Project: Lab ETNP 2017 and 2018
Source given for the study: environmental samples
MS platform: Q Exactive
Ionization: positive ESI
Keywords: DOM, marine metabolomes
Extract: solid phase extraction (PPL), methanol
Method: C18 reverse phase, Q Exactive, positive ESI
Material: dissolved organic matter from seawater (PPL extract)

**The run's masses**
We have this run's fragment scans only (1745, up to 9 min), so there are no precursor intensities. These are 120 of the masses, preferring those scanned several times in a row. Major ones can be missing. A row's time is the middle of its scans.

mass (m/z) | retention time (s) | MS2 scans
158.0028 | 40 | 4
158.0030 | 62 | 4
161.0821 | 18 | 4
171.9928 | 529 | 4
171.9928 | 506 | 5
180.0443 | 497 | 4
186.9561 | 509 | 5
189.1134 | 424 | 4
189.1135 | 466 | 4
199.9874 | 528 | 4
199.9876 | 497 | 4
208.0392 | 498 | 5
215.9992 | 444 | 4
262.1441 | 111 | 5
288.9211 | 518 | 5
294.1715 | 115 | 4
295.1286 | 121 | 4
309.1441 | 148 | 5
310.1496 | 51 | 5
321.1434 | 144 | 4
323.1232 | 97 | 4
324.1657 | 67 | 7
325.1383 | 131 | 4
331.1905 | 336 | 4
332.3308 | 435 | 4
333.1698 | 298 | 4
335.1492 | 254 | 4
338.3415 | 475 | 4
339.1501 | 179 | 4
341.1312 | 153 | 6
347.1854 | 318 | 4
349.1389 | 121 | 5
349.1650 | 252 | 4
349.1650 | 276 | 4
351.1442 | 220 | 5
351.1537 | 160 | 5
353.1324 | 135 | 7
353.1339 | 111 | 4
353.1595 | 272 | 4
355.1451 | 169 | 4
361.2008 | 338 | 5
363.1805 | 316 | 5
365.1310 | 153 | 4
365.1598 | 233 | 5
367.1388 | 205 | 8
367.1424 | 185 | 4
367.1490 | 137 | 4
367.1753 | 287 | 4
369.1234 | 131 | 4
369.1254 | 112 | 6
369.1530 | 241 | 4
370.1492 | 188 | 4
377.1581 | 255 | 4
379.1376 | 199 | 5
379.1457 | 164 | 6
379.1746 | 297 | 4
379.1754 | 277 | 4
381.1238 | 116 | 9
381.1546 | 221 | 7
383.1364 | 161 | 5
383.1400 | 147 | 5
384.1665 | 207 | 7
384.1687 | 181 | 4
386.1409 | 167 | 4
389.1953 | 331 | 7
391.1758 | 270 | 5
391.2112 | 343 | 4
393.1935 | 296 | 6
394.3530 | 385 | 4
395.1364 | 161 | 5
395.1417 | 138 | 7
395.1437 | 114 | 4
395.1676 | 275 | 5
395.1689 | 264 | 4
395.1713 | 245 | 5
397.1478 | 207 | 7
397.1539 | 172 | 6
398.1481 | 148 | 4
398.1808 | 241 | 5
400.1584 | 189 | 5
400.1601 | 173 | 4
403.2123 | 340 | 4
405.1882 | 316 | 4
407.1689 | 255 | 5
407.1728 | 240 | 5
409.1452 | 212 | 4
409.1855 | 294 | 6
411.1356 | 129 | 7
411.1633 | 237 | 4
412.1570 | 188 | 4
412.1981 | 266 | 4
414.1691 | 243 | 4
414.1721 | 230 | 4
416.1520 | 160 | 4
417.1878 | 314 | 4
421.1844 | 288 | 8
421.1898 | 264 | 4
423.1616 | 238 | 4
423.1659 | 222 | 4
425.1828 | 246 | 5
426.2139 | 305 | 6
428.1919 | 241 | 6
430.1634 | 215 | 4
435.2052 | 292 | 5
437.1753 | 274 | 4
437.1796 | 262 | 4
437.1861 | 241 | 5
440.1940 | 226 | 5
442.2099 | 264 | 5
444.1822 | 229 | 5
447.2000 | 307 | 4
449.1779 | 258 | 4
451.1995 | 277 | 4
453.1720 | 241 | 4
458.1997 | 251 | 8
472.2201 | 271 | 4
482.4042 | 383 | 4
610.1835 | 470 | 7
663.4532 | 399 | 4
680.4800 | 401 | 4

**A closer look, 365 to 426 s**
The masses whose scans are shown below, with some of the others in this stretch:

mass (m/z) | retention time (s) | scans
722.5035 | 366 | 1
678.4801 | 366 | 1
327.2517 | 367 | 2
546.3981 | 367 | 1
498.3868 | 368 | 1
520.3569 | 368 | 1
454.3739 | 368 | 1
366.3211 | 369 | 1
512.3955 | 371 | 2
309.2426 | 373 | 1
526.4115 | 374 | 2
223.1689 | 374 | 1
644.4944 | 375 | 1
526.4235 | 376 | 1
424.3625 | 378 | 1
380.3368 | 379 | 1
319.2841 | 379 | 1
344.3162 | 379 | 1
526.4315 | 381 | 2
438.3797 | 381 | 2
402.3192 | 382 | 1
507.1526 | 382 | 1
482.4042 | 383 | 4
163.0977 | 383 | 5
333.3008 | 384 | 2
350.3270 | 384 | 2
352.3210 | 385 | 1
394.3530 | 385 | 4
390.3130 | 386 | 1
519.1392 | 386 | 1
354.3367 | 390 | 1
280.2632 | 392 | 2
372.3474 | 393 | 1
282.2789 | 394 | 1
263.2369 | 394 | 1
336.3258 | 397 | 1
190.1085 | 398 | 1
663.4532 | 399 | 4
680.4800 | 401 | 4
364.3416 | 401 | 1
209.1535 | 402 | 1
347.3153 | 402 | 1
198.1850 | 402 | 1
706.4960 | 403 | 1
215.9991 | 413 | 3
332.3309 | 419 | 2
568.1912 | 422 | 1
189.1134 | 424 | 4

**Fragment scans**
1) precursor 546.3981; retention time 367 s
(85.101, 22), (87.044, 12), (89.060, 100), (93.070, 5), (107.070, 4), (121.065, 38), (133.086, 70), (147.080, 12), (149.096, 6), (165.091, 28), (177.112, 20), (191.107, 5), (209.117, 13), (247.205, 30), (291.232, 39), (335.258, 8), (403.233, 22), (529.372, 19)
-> Tentatively CCCCCCCCCc1ccc(OCCOCCOCCOCCOCCOCCOCCO)cc1 or a related isomer (C29H52O8, [M+NH4]+). (p = 0.52).
Annotated peaks:
  85.101: C6H13+
  87.044: C4H7O2+
  93.070: C7H9+
  107.070: C4H11O3+
  121.065: C8H9O+
  147.080: C10H11O+
  149.096: C10H13O+
  165.091: C10H13O2+
  191.107: C12H15O2+
  209.117: C12H17O3+
  247.205: C17H27O+
  291.232: C19H31O2+
  403.233: C20H35O8+
  529.372: C29H53O8+ (NH3 lost)
Ranked candidates for C29H52O8 [M+NH4]+:
  CCCCCCCCCc1ccc(OCCOCCOCCOCCOCCOCCOCCO)cc1: 22%
  CCCCCCC(C)(C)c1ccc(OCCOCCOCCOCCOCCOCCOCCO)cc1: 18%
  something else: 60%

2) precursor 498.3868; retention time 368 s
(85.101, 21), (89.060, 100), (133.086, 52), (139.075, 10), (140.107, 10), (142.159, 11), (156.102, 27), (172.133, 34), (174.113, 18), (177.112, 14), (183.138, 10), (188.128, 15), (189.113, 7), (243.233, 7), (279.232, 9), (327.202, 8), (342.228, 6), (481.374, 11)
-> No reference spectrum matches. No confident formula. By mass alone: 174.113 C8H16NO3+, 172.133 C9H18NO2+, 156.102 C8H14NO2+, 142.159 C9H20N+, 140.107 C8H14NO+, 133.086 C6H13O3+, 89.060 C4H9O2+, 85.101 C6H13+. Commonly read as 133.086 (polyethylene glycol unit), 89.060 (polyethylene glycol unit), though other structures fit.

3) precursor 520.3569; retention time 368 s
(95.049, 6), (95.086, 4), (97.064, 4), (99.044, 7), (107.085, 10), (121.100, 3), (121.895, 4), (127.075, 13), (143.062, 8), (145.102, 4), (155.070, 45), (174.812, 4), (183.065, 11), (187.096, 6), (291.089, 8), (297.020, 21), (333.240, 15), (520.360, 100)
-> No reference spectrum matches. No confident formula. By mass alone: 155.070 C8H11O3+, 127.075 C7H11O2+, 107.085 C8H11+, 99.044 C5H7O2+, 95.086 C7H11+, 95.049 C6H7O+.

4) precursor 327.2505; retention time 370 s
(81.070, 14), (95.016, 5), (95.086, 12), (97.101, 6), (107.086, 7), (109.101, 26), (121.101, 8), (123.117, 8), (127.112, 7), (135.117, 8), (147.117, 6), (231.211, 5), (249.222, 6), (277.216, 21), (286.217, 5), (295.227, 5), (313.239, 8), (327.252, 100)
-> Ion C19H35O4+, likely [M+H]+ of C19H34O4; structure open. (p = 0.87).
Annotated peaks:
  81.070: C6H9+
  95.086: C7H11+
  97.101: C7H13+
  107.086: C8H11+
  109.101: C8H13+
  121.101: C9H13+
  123.117: C9H15+
  127.112: C8H15O+
  135.117: C10H15+
  147.117: C11H15+
  231.211: C17H27+
  249.222: C17H29O+ (C2H6O3 lost)
  277.216: C18H29O2+
  295.227: C18H31O3+ (CH4O lost)
  313.239: C18H33O4+ (CH2 lost)
  327.252: C19H35O4+ precursor

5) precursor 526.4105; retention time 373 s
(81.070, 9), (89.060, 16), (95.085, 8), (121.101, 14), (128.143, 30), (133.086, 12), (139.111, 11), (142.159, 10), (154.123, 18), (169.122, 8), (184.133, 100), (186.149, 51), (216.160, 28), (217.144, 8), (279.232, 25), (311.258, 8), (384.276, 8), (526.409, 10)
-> Ion formula C30H56NO6+; adduct and structure open. A better scan would help confirm this. (p = 0.90).
Annotated peaks:
  81.070: C6H9+
  95.085: C7H11+
  121.101: C9H13+
  128.143: C8H18N+
  139.111: C9H15O+
  142.159: C9H20N+
  154.123: C9H16NO+
  169.122: C10H17O2+
  184.133: C10H18NO2+
  186.149: C10H20NO2+
  216.160: C11H22NO3+
  217.144: C11H21O4+
  279.232: C18H31O2+
  311.258: C19H35O3+
  384.276: C21H38NO5+
  526.409: C30H56NO6+ precursor

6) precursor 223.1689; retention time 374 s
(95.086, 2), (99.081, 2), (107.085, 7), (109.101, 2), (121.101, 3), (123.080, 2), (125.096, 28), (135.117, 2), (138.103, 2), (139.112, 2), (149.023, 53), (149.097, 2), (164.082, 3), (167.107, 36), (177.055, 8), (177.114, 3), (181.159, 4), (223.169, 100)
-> Ion C14H23O2+, likely [M+H]+ of C14H22O2; structure open. (p = 0.74).
Annotated peaks:
  107.085: C8H11+
  109.101: C8H13+
  121.101: C9H13+
  123.080: C8H11O+
  125.096: C8H13O+ (C6H10O lost)
  149.097: C10H13O+ (C4H10O lost)
  167.107: C10H15O2+ (C4H8 lost)
  181.159: C12H21O+ (C2H2O lost)
  223.169: C14H23O2+ precursor

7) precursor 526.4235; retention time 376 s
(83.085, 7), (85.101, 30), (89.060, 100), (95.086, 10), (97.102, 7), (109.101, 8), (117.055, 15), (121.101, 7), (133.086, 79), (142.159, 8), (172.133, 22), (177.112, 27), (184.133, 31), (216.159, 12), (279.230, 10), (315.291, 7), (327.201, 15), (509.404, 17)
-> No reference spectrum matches. Ranked ion formulas (unconfirmed): C27H61NO6P+, score 0.82. Assuming C27H61NO6P+: peaks explained: 216.159 C11H22NO3+, 184.133 C10H18NO2+, 172.133 C9H18NO2+, 142.159 C9H20N+, 121.101 C9H13+, 117.055 C5H9O3+, 109.101 C8H13+, 97.102 C7H13+, 95.086 C7H11+, 85.101 C6H13+, 83.085 C6H11+.

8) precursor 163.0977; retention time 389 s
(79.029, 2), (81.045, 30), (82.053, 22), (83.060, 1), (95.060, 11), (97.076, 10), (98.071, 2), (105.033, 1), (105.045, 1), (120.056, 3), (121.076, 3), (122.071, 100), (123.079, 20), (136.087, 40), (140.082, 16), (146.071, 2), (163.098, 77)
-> Ion formula C8H11N4+; adduct and structure open. (p = 1.00).
Annotated peaks:
  81.045: C4H5N2+ (C4H6N2 lost)
  95.060: C5H7N2+ (C3H4N2 lost)
  97.076: C5H9N2+ (C3H2N2 lost)
  122.071: C6H8N3+ (C2H3N lost)
  123.079: C6H9N3+•
  136.087: C7H10N3+ (HCN lost)
  163.098: C8H11N4+ precursor

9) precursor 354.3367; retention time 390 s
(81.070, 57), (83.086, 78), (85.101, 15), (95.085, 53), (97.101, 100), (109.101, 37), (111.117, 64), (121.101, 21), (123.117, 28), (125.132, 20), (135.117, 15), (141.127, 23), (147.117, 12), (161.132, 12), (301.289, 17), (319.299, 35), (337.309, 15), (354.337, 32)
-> Level 3: related to the [M+H]+ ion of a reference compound, NCCCCCCCCCCCCCCCC(=O)C1CCCCC1, with +O (+15.9949 Da). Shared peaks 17, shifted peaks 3. Likely C22H43NO2, observed as [M+H]+. The formula is firmer than the structure.
Annotated peaks:
  81.070: C6H9+
  83.086: C6H11+
  85.101: C6H13+
  95.085: C7H11+
  97.101: C7H13+
  109.101: C8H13+
  111.117: C8H15+
  121.101: C9H13+
  123.117: C9H15+
  125.132: C9H17+
  135.117: C10H15+
  141.127: C9H17O+
  319.299: C22H39O+ (H2O + NH3 lost)
  337.309: C22H41O2+ (NH3 lost)
  354.337: C22H44NO2+ precursor

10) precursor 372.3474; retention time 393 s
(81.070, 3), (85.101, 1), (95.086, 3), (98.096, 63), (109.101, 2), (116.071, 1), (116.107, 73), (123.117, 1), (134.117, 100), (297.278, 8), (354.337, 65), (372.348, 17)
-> Ion C22H46NO3+, likely [M+H]+ of C22H45NO3; structure open. (p = 0.99). Likely class: Fatty Acyls.
Annotated peaks:
  98.096: C6H12N+
  116.107: C6H14NO+
  134.117: C6H16NO2+
  297.278: C19H37O2+ (C3H9NO lost)
  354.337: C22H44NO2+ (H2O lost)
  372.348: C22H46NO3+ precursor
Ranked candidates for C22H45NO3 [M+H]+:
  N,N-bis(2-hydroxypropyl)hexadecanamide, CCCCCCCCCCCCCCCC(=O)N(CC(C)O)CC(C)O: 47%
  something else: 53%

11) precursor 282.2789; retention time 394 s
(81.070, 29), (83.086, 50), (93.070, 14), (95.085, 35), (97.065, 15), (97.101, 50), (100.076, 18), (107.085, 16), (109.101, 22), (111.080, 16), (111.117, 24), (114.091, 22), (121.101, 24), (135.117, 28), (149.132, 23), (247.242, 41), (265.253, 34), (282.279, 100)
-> Ion formula C18H36NO+; adduct and structure open. May be an in-source fragment. (p = 1.00).
Annotated peaks:
  81.070: C6H9+
  83.086: C6H11+
  93.070: C7H9+
  95.085: C7H11+
  97.065: C6H9O+
  97.101: C7H13+
  100.076: C5H10NO+
  107.085: C8H11+
  109.101: C8H13+
  111.080: C7H11O+
  111.117: C8H15+
  114.091: C6H12NO+
  121.101: C9H13+
  135.117: C10H15+
  149.132: C11H17+
  247.242: C18H31+ (H2O + NH3 lost)
  265.253: C18H33O+ (NH3 lost)
  282.279: C18H36NO+ precursor

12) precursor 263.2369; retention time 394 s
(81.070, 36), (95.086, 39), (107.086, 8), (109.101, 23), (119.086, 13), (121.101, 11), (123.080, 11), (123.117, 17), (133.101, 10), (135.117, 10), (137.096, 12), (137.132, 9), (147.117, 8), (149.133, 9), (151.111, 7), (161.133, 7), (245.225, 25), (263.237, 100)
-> Ion formula C18H31O+; adduct and structure open. (p = 0.99).
Annotated peaks:
  81.070: C6H9+
  95.086: C7H11+
  107.086: C8H11+
  109.101: C8H13+
  119.086: C9H11+
  121.101: C9H13+
  123.080: C8H11O+
  123.117: C9H15+
  133.101: C10H13+
  135.117: C10H15+
  137.096: C9H13O+
  137.132: C10H17+
  147.117: C11H15+
  149.133: C11H17+
  151.111: C10H15O+
  161.133: C12H17+
  245.225: C18H29+ (H2O lost)
  263.237: C18H31O+ precursor

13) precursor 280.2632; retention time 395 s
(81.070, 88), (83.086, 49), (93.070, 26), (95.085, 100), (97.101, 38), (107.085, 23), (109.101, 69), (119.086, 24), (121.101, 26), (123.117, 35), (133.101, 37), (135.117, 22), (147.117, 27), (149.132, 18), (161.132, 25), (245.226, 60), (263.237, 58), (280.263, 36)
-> Ion formula C18H34NO+; adduct and structure open. (p = 0.99).
Annotated peaks:
  81.070: C6H9+
  83.086: C6H11+
  93.070: C7H9+
  95.085: C7H11+
  97.101: C7H13+
  107.085: C8H11+
  109.101: C8H13+
  119.086: C9H11+
  121.101: C9H13+
  123.117: C9H15+
  133.101: C10H13+
  135.117: C10H15+
  147.117: C11H15+
  149.132: C11H17+
  245.226: C18H29+ (H2O + NH3 lost)
  263.237: C18H31O+ (NH3 lost)
  280.263: C18H34NO+ precursor

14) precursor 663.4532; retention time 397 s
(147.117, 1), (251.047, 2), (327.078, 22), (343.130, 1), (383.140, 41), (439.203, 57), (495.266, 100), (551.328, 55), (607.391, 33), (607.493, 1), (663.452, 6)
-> Putatively Tris(2,4-di-tert-butylphenyl)phosphate (C42H63O4P, [M+H]+): c1cc(OP(=O)(Oc2ccc(C(C)(C)C)cc2C(C)(C)C)Oc2ccc(C(C)(C)C)cc2C(C)(C)C)c(C(C)(C)C)cc1C(C)(C)C.
Annotated peaks:
  383.140: C22H24O4P+
  439.203: C26H32O4P+
  495.266: C30H40O4P+
  551.328: C34H48O4P+
  607.391: C38H56O4P+ (C4H8 lost)
  663.452: C42H64O4P+ precursor

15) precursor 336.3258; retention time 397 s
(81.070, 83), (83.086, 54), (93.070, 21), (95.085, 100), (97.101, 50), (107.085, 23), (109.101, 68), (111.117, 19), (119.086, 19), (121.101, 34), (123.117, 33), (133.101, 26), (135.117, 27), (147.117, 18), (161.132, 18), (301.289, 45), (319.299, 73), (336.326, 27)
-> Ion C22H42NO+, likely [M+H]+ of C22H41NO; structure open. (p = 0.95).
Annotated peaks:
  81.070: C6H9+
  83.086: C6H11+
  93.070: C7H9+
  95.085: C7H11+
  97.101: C7H13+
  107.085: C8H11+
  109.101: C8H13+
  111.117: C8H15+
  119.086: C9H11+
  121.101: C9H13+
  123.117: C9H15+
  133.101: C10H13+
  135.117: C10H15+
  147.117: C11H15+
  161.132: C12H17+
  301.289: C22H37+ (H2O + NH3 lost)
  319.299: C22H39O+ (NH3 lost)
  336.326: C22H42NO+ precursor

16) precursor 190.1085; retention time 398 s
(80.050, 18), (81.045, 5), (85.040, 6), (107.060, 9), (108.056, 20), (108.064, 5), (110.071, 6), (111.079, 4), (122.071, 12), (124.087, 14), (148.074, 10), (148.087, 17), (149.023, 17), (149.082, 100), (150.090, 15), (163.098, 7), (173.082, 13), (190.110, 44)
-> Ion formula C9H12N5+; adduct and structure open. (p = 0.99).
Annotated peaks:
  80.050: C5H6N+
  81.045: C4H5N2+
  107.060: C6H7N2+ (C3H5N3 lost)
  108.056: C5H6N3+ (C4H6N2 lost)
  110.071: C5H8N3+ (C4H4N2 lost)
  122.071: C6H8N3+ (C3H4N2 lost)
  124.087: C6H10N3+ (C3H2N2 lost)
  148.087: C8H10N3+ (CH2N2 lost)
  149.082: C7H9N4+ (C2H3N lost)
  150.090: C7H10N4+•
  163.098: C8H11N4+ (HCN lost)
  173.082: C9H9N4+ (NH3 lost)
  190.110: C9H12N5+ precursor

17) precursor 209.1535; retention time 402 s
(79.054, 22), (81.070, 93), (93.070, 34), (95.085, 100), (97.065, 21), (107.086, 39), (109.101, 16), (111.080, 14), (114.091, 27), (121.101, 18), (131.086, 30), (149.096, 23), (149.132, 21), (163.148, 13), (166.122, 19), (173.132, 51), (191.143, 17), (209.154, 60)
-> Ion formula C13H21O2+; adduct and structure open. (p = 1.00).
Annotated peaks:
  79.054: C6H7+
  81.070: C6H9+
  93.070: C7H9+
  95.085: C7H11+
  97.065: C6H9O+
  107.086: C8H11+
  109.101: C8H13+
  111.080: C7H11O+ (C6H10O lost)
  121.101: C9H13+ (C4H8O2 lost)
  131.086: C10H11+
  149.096: C10H13O+ (C3H8O lost)
  149.132: C11H17+ (C2H4O2 lost)
  163.148: C12H19+ (CH2O2 lost)
  173.132: C13H17+ (2 H2O lost)
  191.143: C13H19O+ (H2O lost)
  209.154: C13H21O2+ precursor

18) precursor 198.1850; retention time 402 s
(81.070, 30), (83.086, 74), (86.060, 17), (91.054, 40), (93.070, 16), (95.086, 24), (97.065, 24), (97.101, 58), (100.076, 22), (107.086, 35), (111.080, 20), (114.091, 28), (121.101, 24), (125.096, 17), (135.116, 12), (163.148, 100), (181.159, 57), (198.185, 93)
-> Ion formula C12H24NO+; adduct and structure open. (p = 1.00).
Annotated peaks:
  81.070: C6H9+
  83.086: C6H11+
  86.060: C4H8NO+
  91.054: C7H7+
  93.070: C7H9+
  95.086: C7H11+
  97.065: C6H9O+
  97.101: C7H13+
  100.076: C5H10NO+ (C7H14 lost)
  107.086: C8H11+
  111.080: C7H11O+ (C5H13N lost)
  114.091: C6H12NO+ (C6H12 lost)
  121.101: C9H13+
  125.096: C8H13O+ (C4H11N lost)
  135.116: C10H15+
  163.148: C12H19+ (H2O + NH3 lost)
  181.159: C12H21O+ (NH3 lost)
  198.185: C12H24NO+ precursor

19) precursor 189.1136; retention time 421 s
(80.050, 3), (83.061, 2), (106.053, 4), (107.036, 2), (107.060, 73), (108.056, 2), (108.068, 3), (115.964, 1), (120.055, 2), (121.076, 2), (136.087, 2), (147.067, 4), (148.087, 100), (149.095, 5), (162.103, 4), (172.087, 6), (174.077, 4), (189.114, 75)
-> Ion formula C10H13N4+; adduct and structure open. (p = 0.99).
Annotated peaks:
  107.060: C6H7N2+ (C4H6N2 lost)
  148.087: C8H10N3+ (C2H3N lost)
  162.103: C9H12N3+ (HCN lost)
  172.087: C10H10N3+ (NH3 lost)
  189.114: C10H13N4+ precursor

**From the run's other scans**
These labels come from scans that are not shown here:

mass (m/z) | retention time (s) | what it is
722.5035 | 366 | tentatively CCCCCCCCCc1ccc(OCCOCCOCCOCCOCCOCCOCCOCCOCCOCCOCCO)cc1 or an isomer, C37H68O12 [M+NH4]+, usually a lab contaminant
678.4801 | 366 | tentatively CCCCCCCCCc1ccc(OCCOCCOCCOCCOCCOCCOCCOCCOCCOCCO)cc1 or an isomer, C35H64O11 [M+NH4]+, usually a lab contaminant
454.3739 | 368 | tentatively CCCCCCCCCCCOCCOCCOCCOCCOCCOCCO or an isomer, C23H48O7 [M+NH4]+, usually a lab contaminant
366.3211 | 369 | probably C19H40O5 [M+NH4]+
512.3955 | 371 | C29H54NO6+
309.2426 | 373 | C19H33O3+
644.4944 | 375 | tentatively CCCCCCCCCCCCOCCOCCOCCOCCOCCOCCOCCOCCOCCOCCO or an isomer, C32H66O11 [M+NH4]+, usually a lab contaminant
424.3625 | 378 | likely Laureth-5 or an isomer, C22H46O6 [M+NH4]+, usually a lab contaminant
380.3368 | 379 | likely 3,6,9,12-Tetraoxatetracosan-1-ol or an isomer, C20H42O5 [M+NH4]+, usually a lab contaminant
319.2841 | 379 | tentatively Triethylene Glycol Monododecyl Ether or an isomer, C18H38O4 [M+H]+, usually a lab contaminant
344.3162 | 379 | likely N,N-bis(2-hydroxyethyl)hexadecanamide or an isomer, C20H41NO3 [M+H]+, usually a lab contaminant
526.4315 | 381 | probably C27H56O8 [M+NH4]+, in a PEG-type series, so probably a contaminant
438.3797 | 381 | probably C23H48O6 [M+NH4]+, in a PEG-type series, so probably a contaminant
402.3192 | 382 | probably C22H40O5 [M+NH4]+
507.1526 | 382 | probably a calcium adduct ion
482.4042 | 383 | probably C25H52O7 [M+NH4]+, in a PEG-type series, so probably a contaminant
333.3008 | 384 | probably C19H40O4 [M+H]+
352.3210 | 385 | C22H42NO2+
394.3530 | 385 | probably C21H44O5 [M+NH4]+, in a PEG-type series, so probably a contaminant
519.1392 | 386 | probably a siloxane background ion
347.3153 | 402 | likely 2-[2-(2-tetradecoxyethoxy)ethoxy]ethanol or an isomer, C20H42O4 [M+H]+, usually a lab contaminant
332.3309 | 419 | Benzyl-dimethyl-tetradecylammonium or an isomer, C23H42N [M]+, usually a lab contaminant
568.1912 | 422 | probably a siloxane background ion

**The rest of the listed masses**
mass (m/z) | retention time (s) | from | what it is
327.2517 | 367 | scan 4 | probably C19H34O4 [M+H]+
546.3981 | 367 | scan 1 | tentatively CCCCCCCCCc1ccc(OCCOCCOCCOCCOCCOCCOCCO)cc1 or an isomer, C29H52O8 [M+NH4]+, usually a lab contaminant
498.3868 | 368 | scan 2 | unlabelled
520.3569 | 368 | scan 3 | unlabelled
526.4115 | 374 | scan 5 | probably C30H56NO6+
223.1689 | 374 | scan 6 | probably C14H22O2 [M+H]+
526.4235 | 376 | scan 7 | unlabelled
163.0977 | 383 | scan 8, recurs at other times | C8H11N4+ (perhaps background, or a peak's tail)
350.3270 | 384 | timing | probably [M+NH4]+ of the molecule that gives 333.3008 (C19H40O4)
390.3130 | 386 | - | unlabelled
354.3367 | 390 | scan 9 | probably C22H43NO2 [M+H]+
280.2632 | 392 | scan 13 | C18H34NO+
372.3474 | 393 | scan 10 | probably C22H45NO3 [M+H]+
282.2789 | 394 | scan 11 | C18H36NO+
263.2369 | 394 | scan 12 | C18H31O+
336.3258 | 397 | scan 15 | probably C22H41NO [M+H]+
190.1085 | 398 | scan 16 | C9H12N5+
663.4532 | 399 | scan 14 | putatively Tris(2,4-di-tert-butylphenyl)phosphate, C42H63O4P [M+H]+, usually a lab contaminant
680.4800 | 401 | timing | probably [M+NH4]+ of the molecule that gives 663.4532 (putatively Tris(2,4-di-tert-butylphenyl)phosphate), usually a lab contaminant
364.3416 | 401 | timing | probably [M+NH4]+ of the molecule that gives 347.3153 (likely 2-[2-(2-tetradecoxyethoxy)ethoxy]ethanol or an isomer), usually a lab contaminant
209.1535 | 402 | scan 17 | C13H21O2+
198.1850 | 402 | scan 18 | C12H24NO+
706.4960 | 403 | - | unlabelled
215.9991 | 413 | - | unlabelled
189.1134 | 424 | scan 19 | C10H13N4+

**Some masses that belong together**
- At 384 s, 2 masses probably come from one molecule, C19H40O4: 333.3008 [M+H]+ and 350.3270 [M+NH4]+.
- At 399 s, 2 masses probably come from one molecule, putatively Tris(2,4-di-tert-butylphenyl)phosphate (C42H63O4P), usually a lab contaminant: 663.4532 [M+H]+ and 680.4800 [M+NH4]+.
- At 402 s, 2 masses probably come from one molecule, likely 2-[2-(2-tetradecoxyethoxy)ethoxy]ethanol or an isomer (C20H42O4), usually a lab contaminant: 347.3153 [M+H]+ and 364.3416 [M+NH4]+.